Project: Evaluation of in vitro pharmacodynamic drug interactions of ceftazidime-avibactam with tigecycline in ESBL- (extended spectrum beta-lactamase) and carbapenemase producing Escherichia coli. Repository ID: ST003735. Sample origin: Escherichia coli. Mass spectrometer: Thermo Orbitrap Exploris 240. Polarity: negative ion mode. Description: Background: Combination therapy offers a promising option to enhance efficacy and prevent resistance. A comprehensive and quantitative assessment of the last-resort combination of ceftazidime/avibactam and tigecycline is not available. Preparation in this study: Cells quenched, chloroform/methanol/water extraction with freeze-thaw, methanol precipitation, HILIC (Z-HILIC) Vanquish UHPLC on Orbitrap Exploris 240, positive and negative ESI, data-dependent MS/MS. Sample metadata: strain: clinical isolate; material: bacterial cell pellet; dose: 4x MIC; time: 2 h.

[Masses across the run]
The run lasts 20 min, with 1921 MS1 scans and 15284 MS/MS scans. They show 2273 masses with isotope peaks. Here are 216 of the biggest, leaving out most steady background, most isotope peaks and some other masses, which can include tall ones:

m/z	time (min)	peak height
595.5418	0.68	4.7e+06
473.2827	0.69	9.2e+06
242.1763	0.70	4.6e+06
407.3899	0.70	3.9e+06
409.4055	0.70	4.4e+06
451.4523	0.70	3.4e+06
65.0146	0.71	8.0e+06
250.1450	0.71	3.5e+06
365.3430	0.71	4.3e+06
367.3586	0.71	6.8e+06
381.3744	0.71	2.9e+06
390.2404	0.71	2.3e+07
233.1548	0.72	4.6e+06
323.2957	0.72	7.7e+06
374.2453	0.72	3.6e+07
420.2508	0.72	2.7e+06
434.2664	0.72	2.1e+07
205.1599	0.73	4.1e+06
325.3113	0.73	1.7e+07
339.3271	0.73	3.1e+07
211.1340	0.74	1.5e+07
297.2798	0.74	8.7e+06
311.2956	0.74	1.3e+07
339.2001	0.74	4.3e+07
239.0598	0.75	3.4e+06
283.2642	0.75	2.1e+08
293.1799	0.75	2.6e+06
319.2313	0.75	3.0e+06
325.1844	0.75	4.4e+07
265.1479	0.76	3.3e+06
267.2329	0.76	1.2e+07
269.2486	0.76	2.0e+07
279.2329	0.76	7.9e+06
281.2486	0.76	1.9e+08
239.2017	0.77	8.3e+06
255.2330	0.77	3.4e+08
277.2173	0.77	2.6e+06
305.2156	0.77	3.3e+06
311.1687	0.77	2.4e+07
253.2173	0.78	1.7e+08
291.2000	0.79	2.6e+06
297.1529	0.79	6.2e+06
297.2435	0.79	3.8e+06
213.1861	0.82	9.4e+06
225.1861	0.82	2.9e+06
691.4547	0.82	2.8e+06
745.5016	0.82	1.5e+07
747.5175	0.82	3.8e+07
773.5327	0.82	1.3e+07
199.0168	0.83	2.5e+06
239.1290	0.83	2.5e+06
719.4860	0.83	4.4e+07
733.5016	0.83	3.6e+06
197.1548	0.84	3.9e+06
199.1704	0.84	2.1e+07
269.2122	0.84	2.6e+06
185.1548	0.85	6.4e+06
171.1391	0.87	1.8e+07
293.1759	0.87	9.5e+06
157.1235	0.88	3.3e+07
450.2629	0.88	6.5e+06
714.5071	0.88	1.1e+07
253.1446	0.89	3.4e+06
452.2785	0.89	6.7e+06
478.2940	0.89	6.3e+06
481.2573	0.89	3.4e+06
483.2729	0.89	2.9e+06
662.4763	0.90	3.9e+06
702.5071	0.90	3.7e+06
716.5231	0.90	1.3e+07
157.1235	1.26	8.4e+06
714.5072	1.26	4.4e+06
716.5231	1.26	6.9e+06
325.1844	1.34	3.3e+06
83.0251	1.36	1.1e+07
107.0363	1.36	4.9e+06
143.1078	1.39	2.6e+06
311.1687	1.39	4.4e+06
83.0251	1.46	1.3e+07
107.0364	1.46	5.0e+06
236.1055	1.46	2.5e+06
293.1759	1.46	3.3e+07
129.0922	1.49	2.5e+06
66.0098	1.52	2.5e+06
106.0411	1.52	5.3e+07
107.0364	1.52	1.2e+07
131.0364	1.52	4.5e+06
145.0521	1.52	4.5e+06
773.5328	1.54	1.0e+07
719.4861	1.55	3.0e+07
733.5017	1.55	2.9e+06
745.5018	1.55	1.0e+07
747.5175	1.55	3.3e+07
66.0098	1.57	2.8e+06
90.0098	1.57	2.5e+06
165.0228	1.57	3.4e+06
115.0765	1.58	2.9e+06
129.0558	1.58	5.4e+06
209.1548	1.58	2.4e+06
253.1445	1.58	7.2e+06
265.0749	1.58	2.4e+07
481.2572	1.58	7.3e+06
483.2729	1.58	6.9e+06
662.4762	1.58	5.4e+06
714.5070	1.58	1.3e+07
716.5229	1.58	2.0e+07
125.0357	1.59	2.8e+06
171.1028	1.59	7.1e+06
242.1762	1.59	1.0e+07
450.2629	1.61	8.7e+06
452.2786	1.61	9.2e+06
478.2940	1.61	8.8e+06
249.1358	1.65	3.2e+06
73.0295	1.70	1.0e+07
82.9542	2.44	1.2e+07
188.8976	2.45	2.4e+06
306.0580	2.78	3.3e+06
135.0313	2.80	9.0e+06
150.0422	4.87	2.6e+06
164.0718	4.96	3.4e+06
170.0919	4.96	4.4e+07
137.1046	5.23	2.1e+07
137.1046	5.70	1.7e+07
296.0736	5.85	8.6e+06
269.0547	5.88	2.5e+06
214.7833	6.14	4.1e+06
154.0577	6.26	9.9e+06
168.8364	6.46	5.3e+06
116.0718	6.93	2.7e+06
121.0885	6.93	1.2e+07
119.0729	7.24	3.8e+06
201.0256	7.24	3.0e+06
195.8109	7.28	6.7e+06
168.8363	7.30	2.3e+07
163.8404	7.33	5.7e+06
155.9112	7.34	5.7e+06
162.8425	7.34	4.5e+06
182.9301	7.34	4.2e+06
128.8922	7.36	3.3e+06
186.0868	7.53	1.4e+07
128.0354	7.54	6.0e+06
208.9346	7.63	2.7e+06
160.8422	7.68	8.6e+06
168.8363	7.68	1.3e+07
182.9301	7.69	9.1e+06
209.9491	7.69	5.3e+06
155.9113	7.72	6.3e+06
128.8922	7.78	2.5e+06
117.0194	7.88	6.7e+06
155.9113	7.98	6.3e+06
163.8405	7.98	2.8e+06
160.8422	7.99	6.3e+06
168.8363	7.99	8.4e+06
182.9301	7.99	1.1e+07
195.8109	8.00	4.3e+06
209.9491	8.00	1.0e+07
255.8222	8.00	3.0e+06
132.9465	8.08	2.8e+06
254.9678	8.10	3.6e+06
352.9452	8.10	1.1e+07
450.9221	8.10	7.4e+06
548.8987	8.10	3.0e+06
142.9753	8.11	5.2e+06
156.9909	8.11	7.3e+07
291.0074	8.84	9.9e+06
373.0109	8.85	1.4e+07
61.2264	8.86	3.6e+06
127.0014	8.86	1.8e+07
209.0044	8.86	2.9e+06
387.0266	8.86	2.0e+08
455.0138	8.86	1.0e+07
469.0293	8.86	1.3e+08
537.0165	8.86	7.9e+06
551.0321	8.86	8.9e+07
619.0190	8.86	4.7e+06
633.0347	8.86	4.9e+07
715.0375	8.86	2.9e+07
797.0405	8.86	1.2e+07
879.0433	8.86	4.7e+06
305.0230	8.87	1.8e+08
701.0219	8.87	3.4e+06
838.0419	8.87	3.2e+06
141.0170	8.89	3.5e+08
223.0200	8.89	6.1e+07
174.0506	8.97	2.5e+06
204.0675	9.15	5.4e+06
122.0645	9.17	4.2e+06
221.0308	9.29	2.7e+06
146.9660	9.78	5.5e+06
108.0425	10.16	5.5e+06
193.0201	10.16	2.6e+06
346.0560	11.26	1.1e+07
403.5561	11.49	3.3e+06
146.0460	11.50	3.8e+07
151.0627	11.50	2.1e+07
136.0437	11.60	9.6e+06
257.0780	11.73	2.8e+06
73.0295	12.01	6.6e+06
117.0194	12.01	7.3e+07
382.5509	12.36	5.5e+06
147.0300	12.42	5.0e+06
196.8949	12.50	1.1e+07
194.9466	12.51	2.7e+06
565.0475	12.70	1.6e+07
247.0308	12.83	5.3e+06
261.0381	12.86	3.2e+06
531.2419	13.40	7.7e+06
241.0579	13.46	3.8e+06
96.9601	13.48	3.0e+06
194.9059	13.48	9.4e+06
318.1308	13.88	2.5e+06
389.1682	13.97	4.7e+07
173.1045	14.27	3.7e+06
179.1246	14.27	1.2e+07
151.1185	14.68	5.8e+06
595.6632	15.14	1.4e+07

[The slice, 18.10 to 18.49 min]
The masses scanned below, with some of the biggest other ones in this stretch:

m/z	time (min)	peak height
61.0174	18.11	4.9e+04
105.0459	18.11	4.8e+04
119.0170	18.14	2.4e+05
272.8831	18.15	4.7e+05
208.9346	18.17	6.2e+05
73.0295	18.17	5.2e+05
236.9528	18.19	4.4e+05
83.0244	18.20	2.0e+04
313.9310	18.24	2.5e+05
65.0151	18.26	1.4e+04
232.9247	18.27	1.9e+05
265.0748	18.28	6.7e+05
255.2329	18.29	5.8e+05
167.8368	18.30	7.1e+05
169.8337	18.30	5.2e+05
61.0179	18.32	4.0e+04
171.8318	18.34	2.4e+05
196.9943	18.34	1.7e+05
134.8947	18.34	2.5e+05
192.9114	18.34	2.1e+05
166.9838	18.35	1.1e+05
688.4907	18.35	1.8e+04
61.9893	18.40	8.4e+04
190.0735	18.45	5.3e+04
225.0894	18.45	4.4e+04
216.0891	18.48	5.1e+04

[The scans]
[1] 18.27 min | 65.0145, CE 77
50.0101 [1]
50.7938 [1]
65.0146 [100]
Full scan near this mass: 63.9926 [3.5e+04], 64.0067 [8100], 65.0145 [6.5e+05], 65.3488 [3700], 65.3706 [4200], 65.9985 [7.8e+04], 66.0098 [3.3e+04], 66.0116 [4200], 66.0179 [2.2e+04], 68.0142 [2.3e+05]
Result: Composition C3HN2-; not identified further. A better scan would help confirm this.

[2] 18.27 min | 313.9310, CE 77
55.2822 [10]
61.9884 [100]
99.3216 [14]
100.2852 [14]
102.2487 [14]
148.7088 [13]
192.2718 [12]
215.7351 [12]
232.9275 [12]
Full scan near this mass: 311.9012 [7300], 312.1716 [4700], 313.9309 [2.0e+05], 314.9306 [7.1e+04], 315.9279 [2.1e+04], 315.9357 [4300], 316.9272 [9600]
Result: Likely inorganic or metal-containing ion.

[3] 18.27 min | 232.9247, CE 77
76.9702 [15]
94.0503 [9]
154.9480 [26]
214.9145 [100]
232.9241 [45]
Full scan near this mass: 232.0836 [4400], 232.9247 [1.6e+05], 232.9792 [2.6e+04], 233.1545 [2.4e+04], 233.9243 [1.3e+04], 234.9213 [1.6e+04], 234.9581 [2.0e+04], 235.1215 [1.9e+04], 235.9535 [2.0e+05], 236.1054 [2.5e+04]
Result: Likely inorganic or metal-containing ion.

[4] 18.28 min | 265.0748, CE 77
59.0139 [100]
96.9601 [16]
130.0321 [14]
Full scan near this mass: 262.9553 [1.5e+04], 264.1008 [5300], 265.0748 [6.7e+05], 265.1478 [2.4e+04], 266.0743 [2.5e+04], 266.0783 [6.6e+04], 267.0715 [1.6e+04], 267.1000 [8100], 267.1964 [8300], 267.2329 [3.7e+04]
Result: Composition C10H17O6S-; not identified further. A better scan would help confirm this.
Annotated peaks:
- 96.9601: HO4S-
- 59.0139: C2H3O2-

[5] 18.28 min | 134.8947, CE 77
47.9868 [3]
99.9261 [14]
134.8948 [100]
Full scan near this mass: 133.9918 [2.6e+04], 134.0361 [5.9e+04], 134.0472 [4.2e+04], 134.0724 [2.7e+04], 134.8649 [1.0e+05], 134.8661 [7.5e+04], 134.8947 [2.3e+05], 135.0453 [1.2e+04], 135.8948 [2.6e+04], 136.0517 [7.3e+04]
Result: Likely inorganic or metal-containing ion. A better scan would help confirm this. The spectrum may be mixed.

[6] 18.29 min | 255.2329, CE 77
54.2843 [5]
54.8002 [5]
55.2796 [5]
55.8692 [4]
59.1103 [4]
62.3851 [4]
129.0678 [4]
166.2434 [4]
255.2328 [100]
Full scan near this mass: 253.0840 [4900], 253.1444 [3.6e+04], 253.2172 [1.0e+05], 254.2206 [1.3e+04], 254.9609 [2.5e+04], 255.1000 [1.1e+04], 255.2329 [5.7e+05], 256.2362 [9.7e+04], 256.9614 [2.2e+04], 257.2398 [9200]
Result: Composition C16H31O2-; not identified further. A better scan would help confirm this.

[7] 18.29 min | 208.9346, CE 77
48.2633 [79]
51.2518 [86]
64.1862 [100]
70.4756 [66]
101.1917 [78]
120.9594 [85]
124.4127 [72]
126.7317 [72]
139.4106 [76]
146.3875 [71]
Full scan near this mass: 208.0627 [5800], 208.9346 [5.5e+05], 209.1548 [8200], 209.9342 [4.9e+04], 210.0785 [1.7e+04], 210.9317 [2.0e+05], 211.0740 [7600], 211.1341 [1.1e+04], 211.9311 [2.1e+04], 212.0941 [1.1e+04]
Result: Best ion formula, uncertain: C2H6ClO5S2-. Another ion of the same compound would help confirm this. Some main peaks are unassigned, so the spectrum may be mixed.

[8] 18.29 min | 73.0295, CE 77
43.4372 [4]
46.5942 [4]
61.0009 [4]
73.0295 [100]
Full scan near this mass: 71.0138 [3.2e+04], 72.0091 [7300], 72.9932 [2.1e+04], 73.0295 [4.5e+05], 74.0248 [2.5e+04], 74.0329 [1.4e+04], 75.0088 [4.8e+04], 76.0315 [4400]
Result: Composition C3H5O2-; not identified further. A better scan would help confirm this.

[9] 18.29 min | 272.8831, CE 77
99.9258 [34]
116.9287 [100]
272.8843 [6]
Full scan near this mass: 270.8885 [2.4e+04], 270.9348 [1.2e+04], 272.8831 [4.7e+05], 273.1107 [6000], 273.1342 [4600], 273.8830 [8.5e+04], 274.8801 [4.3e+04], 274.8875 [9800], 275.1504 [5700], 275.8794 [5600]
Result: Likely inorganic or metal-containing ion. A better scan would help confirm this.

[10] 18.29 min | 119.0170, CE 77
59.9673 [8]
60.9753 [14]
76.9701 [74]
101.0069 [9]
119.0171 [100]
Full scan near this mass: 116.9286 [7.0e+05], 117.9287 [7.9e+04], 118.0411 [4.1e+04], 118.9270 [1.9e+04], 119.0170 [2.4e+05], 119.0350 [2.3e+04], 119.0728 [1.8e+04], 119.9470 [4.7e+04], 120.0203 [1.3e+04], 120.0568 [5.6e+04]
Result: Best ion formula, uncertain: C4H7O2S-. Likely class: Sulfonyls.
Annotated peaks:
- 119.0171: C4H7O2S- precursor
- 101.0069: C4H5OS- (loss of H2O)
- 76.9701: CHO2S- (loss of C3H6)
- 60.9753: CHOS- (loss of C3H6O)

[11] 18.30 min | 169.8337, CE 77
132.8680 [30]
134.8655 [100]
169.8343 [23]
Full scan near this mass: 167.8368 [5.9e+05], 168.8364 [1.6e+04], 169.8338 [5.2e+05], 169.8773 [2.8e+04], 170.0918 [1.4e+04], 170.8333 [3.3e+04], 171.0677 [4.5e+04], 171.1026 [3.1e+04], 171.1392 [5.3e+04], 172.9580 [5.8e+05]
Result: Likely inorganic or metal-containing ion. A better scan would help confirm this.

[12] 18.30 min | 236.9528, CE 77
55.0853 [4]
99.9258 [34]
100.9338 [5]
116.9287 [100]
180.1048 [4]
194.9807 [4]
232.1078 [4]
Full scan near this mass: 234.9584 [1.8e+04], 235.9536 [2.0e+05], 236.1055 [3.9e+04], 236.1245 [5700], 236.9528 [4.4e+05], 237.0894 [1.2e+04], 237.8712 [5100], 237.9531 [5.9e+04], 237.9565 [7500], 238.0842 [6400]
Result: Likely inorganic or metal-containing ion. A better scan would help confirm this.

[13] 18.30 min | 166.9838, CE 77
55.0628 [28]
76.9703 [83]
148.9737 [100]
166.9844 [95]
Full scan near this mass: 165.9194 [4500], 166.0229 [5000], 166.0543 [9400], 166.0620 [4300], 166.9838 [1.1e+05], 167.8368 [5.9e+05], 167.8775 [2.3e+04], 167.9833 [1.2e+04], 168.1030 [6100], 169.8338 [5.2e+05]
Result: Best ion formula, uncertain: C4H7O3S2-. A better scan would help confirm this.
Annotated peaks:
- 166.9844: C4H7O3S2- precursor
- 148.9737: C4H5O2S2- (loss of H2O)
- 76.9703: CHO2S- (loss of C3H6OS)

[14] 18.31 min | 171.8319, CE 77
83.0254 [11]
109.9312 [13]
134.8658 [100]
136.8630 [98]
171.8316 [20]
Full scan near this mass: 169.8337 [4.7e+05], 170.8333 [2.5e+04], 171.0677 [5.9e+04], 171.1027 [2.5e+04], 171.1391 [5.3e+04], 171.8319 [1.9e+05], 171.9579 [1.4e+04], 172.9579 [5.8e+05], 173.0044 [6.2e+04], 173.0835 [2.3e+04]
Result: Likely inorganic or metal-containing ion. A better scan would help confirm this.

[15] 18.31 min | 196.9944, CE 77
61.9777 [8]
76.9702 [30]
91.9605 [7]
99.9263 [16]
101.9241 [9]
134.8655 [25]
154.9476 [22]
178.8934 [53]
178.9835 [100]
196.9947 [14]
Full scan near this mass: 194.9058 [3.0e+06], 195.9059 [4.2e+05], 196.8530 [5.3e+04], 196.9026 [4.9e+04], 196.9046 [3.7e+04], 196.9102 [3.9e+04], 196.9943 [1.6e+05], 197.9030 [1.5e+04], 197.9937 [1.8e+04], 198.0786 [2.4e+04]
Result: Likely inorganic or metal-containing ion. The spectrum may be mixed.

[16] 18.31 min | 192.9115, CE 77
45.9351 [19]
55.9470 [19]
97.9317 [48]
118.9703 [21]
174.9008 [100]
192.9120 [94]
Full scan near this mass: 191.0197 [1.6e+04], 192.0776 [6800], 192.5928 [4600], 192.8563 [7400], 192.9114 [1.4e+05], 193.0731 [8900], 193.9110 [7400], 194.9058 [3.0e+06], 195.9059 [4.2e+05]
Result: Likely inorganic or metal-containing ion.

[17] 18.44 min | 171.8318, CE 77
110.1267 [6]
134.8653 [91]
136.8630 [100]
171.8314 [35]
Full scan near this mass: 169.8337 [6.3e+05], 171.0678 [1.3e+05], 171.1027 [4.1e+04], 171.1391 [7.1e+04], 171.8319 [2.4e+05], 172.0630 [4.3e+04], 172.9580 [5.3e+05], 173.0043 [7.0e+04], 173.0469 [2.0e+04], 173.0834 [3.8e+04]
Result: Likely inorganic or metal-containing ion. A better scan would help confirm this.

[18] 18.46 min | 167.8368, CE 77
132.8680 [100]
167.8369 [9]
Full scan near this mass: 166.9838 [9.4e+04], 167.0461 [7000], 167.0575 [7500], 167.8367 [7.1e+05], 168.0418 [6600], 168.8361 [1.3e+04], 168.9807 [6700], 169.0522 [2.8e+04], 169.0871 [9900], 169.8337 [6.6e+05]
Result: Likely inorganic or metal-containing ion. A better scan would help confirm this.

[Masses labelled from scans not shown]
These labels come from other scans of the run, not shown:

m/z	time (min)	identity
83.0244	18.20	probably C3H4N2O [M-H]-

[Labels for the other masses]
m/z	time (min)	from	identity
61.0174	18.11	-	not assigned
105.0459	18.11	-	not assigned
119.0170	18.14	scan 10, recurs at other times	tentatively C4H7O2S- (perhaps background, or a peak's tail)
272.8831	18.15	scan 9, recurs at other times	probably an inorganic or metal-containing ion (perhaps background, or a peak's tail)
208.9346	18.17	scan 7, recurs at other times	tentatively C2H6ClO5S2- (the spectrum may be mixed) (perhaps background, or a peak's tail)
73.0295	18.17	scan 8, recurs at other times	probably C3H5O2- (perhaps background, or a peak's tail)
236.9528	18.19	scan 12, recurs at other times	probably an inorganic or metal-containing ion (perhaps background, or a peak's tail)
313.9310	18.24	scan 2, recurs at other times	probably an inorganic or metal-containing ion (perhaps background, or a peak's tail)
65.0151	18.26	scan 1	probably C3HN2-
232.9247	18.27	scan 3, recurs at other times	probably an inorganic or metal-containing ion (perhaps background, or a peak's tail)
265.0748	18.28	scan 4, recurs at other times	probably C10H17O6S- (perhaps background, or a peak's tail)
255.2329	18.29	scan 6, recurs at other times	probably C16H31O2- (perhaps background, or a peak's tail)
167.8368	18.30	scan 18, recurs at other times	probably an inorganic or metal-containing ion (perhaps background, or a peak's tail)
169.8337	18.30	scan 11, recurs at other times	probably an inorganic or metal-containing ion (perhaps background, or a peak's tail)
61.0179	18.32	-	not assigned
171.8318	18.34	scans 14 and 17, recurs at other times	probably an inorganic or metal-containing ion (perhaps background, or a peak's tail)
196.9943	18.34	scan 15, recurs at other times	probably an inorganic or metal-containing ion (perhaps background, or a peak's tail)
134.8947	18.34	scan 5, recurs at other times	probably an inorganic or metal-containing ion (perhaps background, or a peak's tail)
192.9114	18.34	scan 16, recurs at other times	probably an inorganic or metal-containing ion (perhaps background, or a peak's tail)
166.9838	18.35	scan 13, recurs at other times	tentatively C4H7O3S2- (perhaps background, or a peak's tail)
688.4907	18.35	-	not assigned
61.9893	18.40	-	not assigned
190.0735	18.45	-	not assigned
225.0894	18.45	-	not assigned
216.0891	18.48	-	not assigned